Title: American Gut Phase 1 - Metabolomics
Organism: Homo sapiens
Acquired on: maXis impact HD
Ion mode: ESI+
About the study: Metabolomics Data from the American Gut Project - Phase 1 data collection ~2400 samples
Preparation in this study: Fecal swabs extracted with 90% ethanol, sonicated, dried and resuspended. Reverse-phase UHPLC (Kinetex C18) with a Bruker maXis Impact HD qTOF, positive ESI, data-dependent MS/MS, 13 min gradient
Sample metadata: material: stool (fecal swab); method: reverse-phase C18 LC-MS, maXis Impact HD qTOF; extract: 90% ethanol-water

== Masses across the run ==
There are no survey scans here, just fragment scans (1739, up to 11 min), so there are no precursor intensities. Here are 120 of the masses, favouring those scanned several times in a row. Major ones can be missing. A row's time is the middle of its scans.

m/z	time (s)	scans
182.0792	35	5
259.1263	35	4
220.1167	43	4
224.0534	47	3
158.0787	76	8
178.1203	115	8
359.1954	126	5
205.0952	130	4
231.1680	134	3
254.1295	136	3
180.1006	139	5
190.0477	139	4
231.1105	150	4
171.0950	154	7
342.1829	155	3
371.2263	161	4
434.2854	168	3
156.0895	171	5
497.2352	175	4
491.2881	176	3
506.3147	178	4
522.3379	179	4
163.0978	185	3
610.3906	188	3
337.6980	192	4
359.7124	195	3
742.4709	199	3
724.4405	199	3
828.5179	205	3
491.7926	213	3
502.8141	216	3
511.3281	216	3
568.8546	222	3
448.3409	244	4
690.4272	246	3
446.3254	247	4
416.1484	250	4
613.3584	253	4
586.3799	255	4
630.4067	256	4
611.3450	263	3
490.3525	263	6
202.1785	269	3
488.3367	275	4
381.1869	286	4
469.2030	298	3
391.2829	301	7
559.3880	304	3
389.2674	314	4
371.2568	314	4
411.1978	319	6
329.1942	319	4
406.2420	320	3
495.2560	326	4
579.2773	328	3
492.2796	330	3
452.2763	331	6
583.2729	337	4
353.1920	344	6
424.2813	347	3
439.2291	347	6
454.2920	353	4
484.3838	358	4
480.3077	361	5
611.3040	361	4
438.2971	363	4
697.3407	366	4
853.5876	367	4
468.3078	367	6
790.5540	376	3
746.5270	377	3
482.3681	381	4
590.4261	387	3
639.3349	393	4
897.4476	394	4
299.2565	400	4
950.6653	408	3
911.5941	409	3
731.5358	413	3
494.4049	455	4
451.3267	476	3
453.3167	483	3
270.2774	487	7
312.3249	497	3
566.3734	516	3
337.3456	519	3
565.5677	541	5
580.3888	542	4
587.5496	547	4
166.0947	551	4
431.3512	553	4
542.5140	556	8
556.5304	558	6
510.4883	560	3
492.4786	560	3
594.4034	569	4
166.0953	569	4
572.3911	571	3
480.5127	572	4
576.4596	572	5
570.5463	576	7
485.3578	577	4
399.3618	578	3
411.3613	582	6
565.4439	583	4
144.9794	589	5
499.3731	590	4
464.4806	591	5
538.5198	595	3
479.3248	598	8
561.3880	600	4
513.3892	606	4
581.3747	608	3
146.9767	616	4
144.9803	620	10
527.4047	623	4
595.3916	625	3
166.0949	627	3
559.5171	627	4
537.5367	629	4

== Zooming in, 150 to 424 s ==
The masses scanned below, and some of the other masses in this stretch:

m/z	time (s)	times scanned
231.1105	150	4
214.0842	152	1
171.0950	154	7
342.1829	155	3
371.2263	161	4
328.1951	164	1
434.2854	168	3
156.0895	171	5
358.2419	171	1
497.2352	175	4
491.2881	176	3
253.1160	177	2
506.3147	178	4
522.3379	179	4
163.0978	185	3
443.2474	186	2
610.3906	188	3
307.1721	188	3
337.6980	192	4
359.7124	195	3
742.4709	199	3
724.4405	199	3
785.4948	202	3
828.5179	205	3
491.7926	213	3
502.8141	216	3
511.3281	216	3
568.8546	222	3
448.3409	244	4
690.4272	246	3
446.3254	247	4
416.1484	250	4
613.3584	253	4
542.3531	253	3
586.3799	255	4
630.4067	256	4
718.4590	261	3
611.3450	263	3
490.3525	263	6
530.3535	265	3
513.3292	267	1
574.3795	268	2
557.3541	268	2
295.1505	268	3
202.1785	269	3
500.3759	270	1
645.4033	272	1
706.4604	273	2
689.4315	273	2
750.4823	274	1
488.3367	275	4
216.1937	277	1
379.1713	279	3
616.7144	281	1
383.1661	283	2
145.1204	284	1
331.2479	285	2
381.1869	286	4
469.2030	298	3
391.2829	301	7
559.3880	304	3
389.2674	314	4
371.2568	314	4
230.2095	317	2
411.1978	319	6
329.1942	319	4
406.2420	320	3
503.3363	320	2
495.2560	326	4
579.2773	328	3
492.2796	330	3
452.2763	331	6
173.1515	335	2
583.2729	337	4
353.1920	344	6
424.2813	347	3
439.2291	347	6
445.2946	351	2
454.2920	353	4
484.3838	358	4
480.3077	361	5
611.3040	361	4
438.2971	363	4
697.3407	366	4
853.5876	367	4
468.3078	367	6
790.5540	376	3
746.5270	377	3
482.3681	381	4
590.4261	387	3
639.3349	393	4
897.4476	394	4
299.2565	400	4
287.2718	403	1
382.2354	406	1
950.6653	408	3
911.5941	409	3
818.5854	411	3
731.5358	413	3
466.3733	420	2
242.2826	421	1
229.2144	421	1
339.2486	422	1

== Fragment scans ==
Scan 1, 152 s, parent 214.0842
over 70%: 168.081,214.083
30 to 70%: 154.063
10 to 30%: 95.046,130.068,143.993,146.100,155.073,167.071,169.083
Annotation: Losses from the precursor: C2H4O2 to 154.063.

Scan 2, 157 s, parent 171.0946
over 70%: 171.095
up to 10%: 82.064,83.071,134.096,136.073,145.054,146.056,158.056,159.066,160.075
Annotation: Fragments with one fitting formula: 82.064 C5H8N+.

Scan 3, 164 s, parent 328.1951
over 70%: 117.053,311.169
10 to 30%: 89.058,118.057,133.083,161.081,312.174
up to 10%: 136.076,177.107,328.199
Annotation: Ion formula probably C13H30NO8+. This scan alone may not settle the call.

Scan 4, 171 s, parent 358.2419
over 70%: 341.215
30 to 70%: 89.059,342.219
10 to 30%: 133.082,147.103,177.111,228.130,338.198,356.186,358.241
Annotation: Ion formula probably C15H36NO8+. This scan alone may not settle the call.
Chance of each structure for C15H32O8 [M+NH4]+: COCCOCCOCCOCCOCCOCCOCCO: 0.24; OCCCOCCOCCOCCOCCOCCOCCO: 0.13; not listed: 0.63
Assigned peaks: 358.241 = C15H36NO8+ precursor; 341.215 = C15H33O8+ loss of NH3; 89.059 = C4H9O2+

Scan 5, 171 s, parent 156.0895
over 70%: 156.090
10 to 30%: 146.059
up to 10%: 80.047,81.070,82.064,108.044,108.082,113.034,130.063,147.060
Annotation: Fragments with one fitting formula: 113.034 C4H5N2O2+, 82.064 C5H8N+, 81.070 C6H9+.

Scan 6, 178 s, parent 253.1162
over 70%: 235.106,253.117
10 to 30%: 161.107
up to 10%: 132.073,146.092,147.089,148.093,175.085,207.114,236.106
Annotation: Losses from the precursor: H2O to 235.106. Fragments with one fitting formula: 161.107 C10H13N2+, 146.092 C5H12N3O2+.

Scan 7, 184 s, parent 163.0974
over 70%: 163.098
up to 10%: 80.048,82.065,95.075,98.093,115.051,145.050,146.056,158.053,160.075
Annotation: Fragments with one fitting formula: 82.065 C5H8N+.

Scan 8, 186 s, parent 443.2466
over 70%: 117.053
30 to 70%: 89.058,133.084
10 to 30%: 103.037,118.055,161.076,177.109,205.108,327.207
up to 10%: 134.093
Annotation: Ion formula probably C19H39O11+. This scan alone may not settle the call. Some main peaks are unassigned, so the spectrum may be mixed.

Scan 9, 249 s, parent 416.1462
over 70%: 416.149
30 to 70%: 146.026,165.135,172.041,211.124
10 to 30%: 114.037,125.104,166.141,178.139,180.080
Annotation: No confident match or formula.

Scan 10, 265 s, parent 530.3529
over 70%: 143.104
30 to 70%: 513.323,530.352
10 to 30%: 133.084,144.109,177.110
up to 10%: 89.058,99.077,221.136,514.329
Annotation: The ion is C24H52NO11+. This scan alone may not settle the call. Some main peaks are unassigned, so the spectrum may be mixed.

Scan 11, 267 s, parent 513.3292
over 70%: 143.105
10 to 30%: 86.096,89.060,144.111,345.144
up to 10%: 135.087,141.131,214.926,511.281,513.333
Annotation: Fragments with one fitting formula: 89.060 C4H9O2+, 86.096 C5H12N+.

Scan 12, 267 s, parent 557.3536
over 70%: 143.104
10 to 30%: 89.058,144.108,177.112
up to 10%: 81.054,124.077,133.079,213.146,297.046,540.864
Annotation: The ion is C26H53O12+. This scan alone may not settle the call. Some main peaks are unassigned, so the spectrum may be mixed.

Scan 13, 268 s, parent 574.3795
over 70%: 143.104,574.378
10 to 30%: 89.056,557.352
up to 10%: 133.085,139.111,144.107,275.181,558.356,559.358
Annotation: The ion is C26H56NO12+. This scan alone may not settle the call.

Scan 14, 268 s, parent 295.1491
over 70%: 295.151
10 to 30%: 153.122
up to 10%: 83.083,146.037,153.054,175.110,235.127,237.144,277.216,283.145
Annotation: Losses from the precursor: C2H4O2 to 235.127.

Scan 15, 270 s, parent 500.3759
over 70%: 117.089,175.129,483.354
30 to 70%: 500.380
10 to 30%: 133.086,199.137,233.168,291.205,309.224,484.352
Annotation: Ion formula probably C24H54NO9+. This scan alone may not settle the call.

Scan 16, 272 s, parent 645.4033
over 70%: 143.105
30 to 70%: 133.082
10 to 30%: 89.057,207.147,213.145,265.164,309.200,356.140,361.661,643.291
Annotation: The ion is C30H61O14+. This scan alone may not settle the call.

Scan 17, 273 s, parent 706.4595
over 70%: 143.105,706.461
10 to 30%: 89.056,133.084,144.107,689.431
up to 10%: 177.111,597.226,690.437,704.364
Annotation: Ion formula probably C32H68NO15+. This scan alone may not settle the call. Some main peaks are unassigned, so the spectrum may be mixed.

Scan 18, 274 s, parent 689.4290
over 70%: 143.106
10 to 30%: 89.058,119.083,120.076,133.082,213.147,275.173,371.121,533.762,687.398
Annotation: Ion formula probably C32H65O15+. Another ion of the same compound would help confirm this.

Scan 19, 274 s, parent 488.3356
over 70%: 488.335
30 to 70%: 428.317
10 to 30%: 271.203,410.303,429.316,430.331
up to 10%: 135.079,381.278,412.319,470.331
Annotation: The ion is C29H46NO5+. This scan alone may not settle the call.
Assigned peaks: 488.335 = C29H46NO5+ precursor; 430.331 = C27H44NO3+ loss of C2H2O2; 428.317 = C27H42NO3+ loss of C2H4O2; 412.319 = C27H42NO2+ loss of C2H4O3; 410.303 = C27H40NO2+ loss of C2H6O3; 381.278 = C26H37O2+; 135.079 = C9H11O+

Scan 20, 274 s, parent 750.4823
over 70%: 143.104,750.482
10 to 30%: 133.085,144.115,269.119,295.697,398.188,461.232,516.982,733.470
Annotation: Ion formula probably C34H72NO16+. This scan alone may not settle the call.

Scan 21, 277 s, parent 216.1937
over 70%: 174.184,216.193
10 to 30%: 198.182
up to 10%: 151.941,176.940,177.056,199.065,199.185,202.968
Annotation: Losses from the precursor: H2O to 198.182. Fragments with one fitting formula: 174.184 C10H24NO+.

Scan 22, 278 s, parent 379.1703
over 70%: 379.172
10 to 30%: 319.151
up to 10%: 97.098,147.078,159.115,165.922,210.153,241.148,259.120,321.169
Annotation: Ion formula probably C18H28NaO7+. This scan alone may not settle the call.

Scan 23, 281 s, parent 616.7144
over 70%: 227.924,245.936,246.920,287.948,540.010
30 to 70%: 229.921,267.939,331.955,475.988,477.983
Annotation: Likely inorganic or metal-containing ion.

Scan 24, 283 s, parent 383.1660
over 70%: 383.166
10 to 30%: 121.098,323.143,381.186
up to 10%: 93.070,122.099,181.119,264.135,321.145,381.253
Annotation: Ion formula probably C17H28NaO8+. This scan alone may not settle the call.

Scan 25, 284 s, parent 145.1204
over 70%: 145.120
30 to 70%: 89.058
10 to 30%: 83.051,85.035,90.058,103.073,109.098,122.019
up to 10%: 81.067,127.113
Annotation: Losses from the precursor: 2 H2O to 109.098, C3H6 to 103.073, C4H8 to 89.058.

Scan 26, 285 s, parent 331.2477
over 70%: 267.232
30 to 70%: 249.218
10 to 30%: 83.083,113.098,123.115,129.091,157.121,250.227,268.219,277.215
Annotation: Ion formula probably C18H35O5+. Some main peaks are unassigned, so the spectrum may be mixed.

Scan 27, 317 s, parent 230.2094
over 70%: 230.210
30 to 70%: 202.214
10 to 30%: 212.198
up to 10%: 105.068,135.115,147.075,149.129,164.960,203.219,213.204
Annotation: Losses from the precursor: H2O to 212.198, CO to 202.214.

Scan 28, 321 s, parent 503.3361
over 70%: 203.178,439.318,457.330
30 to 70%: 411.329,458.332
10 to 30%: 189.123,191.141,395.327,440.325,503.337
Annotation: The ion is C30H47O6+. This scan alone may not settle the call.

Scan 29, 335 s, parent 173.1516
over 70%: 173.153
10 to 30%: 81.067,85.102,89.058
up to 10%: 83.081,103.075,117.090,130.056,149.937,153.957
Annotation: Losses from the precursor: C4H8 to 117.090.

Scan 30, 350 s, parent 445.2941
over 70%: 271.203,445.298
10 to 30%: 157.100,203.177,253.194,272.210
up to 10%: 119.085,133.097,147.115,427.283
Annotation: Fragments with one fitting formula: 157.100 C12H13+, 119.085 C9H11+.

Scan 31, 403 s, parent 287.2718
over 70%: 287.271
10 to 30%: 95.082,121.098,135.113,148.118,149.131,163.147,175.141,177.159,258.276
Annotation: The ion is C21H35+. This scan alone may not settle the call.

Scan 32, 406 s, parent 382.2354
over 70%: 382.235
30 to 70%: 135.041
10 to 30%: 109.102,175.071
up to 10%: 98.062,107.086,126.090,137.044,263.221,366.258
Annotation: Ion formula probably C24H32NO3+. This scan alone may not settle the call.

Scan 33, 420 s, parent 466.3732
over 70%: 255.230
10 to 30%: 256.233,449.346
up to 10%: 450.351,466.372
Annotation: [M+NH4]+ of C24H48O7; a weak lead is CCCCCCCCCCCCCC(=O)OCCOCCOCCOCCOCCO or something close to it. Class: Fatty Acyls.
Assigned peaks: 466.372 = C24H52NO7+ precursor; 449.346 = C24H49O7+ loss of NH3; 255.230 = C16H31O2+

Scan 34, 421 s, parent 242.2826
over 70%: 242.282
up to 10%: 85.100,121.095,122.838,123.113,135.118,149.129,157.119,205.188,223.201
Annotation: The ion is C16H36N+. This scan alone may not settle the call.

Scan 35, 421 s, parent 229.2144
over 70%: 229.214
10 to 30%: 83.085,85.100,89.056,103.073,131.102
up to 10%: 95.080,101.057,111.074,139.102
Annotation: Ion formula probably C14H29O2+. This scan alone may not settle the call.

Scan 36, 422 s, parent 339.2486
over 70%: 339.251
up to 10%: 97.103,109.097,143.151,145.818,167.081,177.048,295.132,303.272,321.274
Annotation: Ion formula probably C18H36NaO4+. This scan alone may not settle the call.

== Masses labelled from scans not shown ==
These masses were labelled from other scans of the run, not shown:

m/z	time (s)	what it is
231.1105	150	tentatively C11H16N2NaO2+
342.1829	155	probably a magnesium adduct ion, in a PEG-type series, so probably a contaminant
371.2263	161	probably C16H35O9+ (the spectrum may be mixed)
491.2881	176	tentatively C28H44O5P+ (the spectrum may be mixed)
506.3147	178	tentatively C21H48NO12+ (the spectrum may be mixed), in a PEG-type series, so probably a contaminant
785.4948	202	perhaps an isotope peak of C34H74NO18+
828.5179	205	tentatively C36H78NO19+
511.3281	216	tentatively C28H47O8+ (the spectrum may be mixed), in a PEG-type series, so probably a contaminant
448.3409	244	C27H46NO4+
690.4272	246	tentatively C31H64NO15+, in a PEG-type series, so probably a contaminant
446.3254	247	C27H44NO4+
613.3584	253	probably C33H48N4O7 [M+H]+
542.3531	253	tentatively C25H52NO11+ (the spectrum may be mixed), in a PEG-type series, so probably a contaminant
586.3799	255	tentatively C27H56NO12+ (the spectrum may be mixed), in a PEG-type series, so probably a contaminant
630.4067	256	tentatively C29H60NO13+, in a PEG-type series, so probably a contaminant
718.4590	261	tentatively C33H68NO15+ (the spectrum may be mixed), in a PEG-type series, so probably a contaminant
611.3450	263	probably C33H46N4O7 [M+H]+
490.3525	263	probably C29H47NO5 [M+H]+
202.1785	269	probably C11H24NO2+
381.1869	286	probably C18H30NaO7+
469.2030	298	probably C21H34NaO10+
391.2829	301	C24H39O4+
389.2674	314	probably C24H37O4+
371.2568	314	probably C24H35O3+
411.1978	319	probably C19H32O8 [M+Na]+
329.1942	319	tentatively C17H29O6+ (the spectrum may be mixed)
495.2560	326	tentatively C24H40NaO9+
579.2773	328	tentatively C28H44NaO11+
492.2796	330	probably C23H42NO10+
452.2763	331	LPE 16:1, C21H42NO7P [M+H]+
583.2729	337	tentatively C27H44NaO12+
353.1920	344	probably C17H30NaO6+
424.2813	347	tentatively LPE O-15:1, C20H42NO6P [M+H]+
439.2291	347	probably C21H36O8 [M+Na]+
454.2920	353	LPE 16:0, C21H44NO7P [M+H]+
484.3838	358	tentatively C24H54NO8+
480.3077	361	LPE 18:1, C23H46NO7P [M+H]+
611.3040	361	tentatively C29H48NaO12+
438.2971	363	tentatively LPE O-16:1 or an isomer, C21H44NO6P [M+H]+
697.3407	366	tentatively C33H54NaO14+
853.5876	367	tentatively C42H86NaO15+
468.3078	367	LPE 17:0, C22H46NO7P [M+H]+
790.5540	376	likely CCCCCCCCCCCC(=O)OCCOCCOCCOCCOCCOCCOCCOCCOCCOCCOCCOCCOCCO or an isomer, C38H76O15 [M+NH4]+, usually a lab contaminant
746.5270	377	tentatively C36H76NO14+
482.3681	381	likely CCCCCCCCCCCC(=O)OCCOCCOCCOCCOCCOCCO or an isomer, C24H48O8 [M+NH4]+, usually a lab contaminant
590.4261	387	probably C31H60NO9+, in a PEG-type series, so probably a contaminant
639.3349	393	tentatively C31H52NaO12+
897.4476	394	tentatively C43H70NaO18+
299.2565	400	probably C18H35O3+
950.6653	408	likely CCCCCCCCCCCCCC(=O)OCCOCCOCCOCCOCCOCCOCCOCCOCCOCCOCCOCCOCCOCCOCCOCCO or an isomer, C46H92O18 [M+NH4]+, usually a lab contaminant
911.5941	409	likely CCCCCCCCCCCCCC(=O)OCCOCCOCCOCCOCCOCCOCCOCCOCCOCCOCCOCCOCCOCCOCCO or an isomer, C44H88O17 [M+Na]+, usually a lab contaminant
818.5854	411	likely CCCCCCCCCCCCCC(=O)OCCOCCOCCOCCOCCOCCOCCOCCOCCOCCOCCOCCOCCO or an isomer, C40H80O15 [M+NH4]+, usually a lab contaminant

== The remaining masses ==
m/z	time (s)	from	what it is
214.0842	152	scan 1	not assigned
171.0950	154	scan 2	not assigned
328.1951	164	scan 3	tentatively C13H30NO8+, in a PEG-type series, so probably a contaminant
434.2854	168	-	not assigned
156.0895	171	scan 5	not assigned
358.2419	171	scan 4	tentatively C15H36NO8+
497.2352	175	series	probably an ethoxylated polymer, in a series with steps of C2H4O
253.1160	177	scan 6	not assigned
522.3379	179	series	probably an ethoxylated polymer, in a series with steps of C2H4O
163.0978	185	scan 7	not assigned
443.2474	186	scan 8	tentatively C19H39O11+ (the spectrum may be mixed)
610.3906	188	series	probably an ethoxylated polymer, in a series with steps of C2H4O
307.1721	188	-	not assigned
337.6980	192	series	probably an ethoxylated polymer, in a series with steps of C2H4O
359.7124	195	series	probably an ethoxylated polymer, in a series with steps of C2H4O
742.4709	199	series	probably an ethoxylated polymer, in a series with steps of C2H4O
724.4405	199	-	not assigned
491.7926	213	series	probably an ethoxylated polymer, in a series with steps of C2H4O
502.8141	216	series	probably an ethoxylated polymer, in a series with steps of C2H4O
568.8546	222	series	probably an ethoxylated polymer, in a series with steps of C2H4O
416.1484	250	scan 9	not assigned
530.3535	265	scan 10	probably C24H52NO11+ (the spectrum may be mixed)
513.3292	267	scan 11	not assigned
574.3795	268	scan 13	probably C26H56NO12+
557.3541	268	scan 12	probably C26H53O12+ (the spectrum may be mixed)
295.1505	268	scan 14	not assigned
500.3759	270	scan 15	tentatively C24H54NO9+
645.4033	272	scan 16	probably C30H61O14+
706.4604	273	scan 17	tentatively C32H68NO15+ (the spectrum may be mixed)
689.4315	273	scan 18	tentatively C32H65O15+
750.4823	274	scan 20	tentatively C34H72NO16+
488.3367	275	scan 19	probably C29H46NO5+
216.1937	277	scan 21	not assigned
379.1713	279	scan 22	tentatively C18H28NaO7+
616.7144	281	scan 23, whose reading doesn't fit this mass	not assigned
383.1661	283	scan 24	tentatively C17H28NaO8+
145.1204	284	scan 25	not assigned
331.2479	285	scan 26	tentatively C18H35O5+ (the spectrum may be mixed)
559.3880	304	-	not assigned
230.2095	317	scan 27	not assigned
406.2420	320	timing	probably [M+NH4]+ of the molecule that gives 411.1978 (C19H32O8)
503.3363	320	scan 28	probably C30H47O6+
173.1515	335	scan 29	not assigned
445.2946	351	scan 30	not assigned
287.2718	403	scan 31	probably C21H35+
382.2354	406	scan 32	tentatively C24H32NO3+
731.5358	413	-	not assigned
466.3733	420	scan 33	tentatively CCCCCCCCCCCCCC(=O)OCCOCCOCCOCCOCCO or an isomer, C24H48O7 [M+NH4]+, usually a lab contaminant
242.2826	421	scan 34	probably C16H36N+
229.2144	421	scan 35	tentatively C14H29O2+
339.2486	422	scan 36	tentatively C18H36NaO4+

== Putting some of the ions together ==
- At 319 s, 2 masses probably come from one molecule, C19H32O8: 411.1978 [M+Na]+ and 406.2420 [M+NH4]+.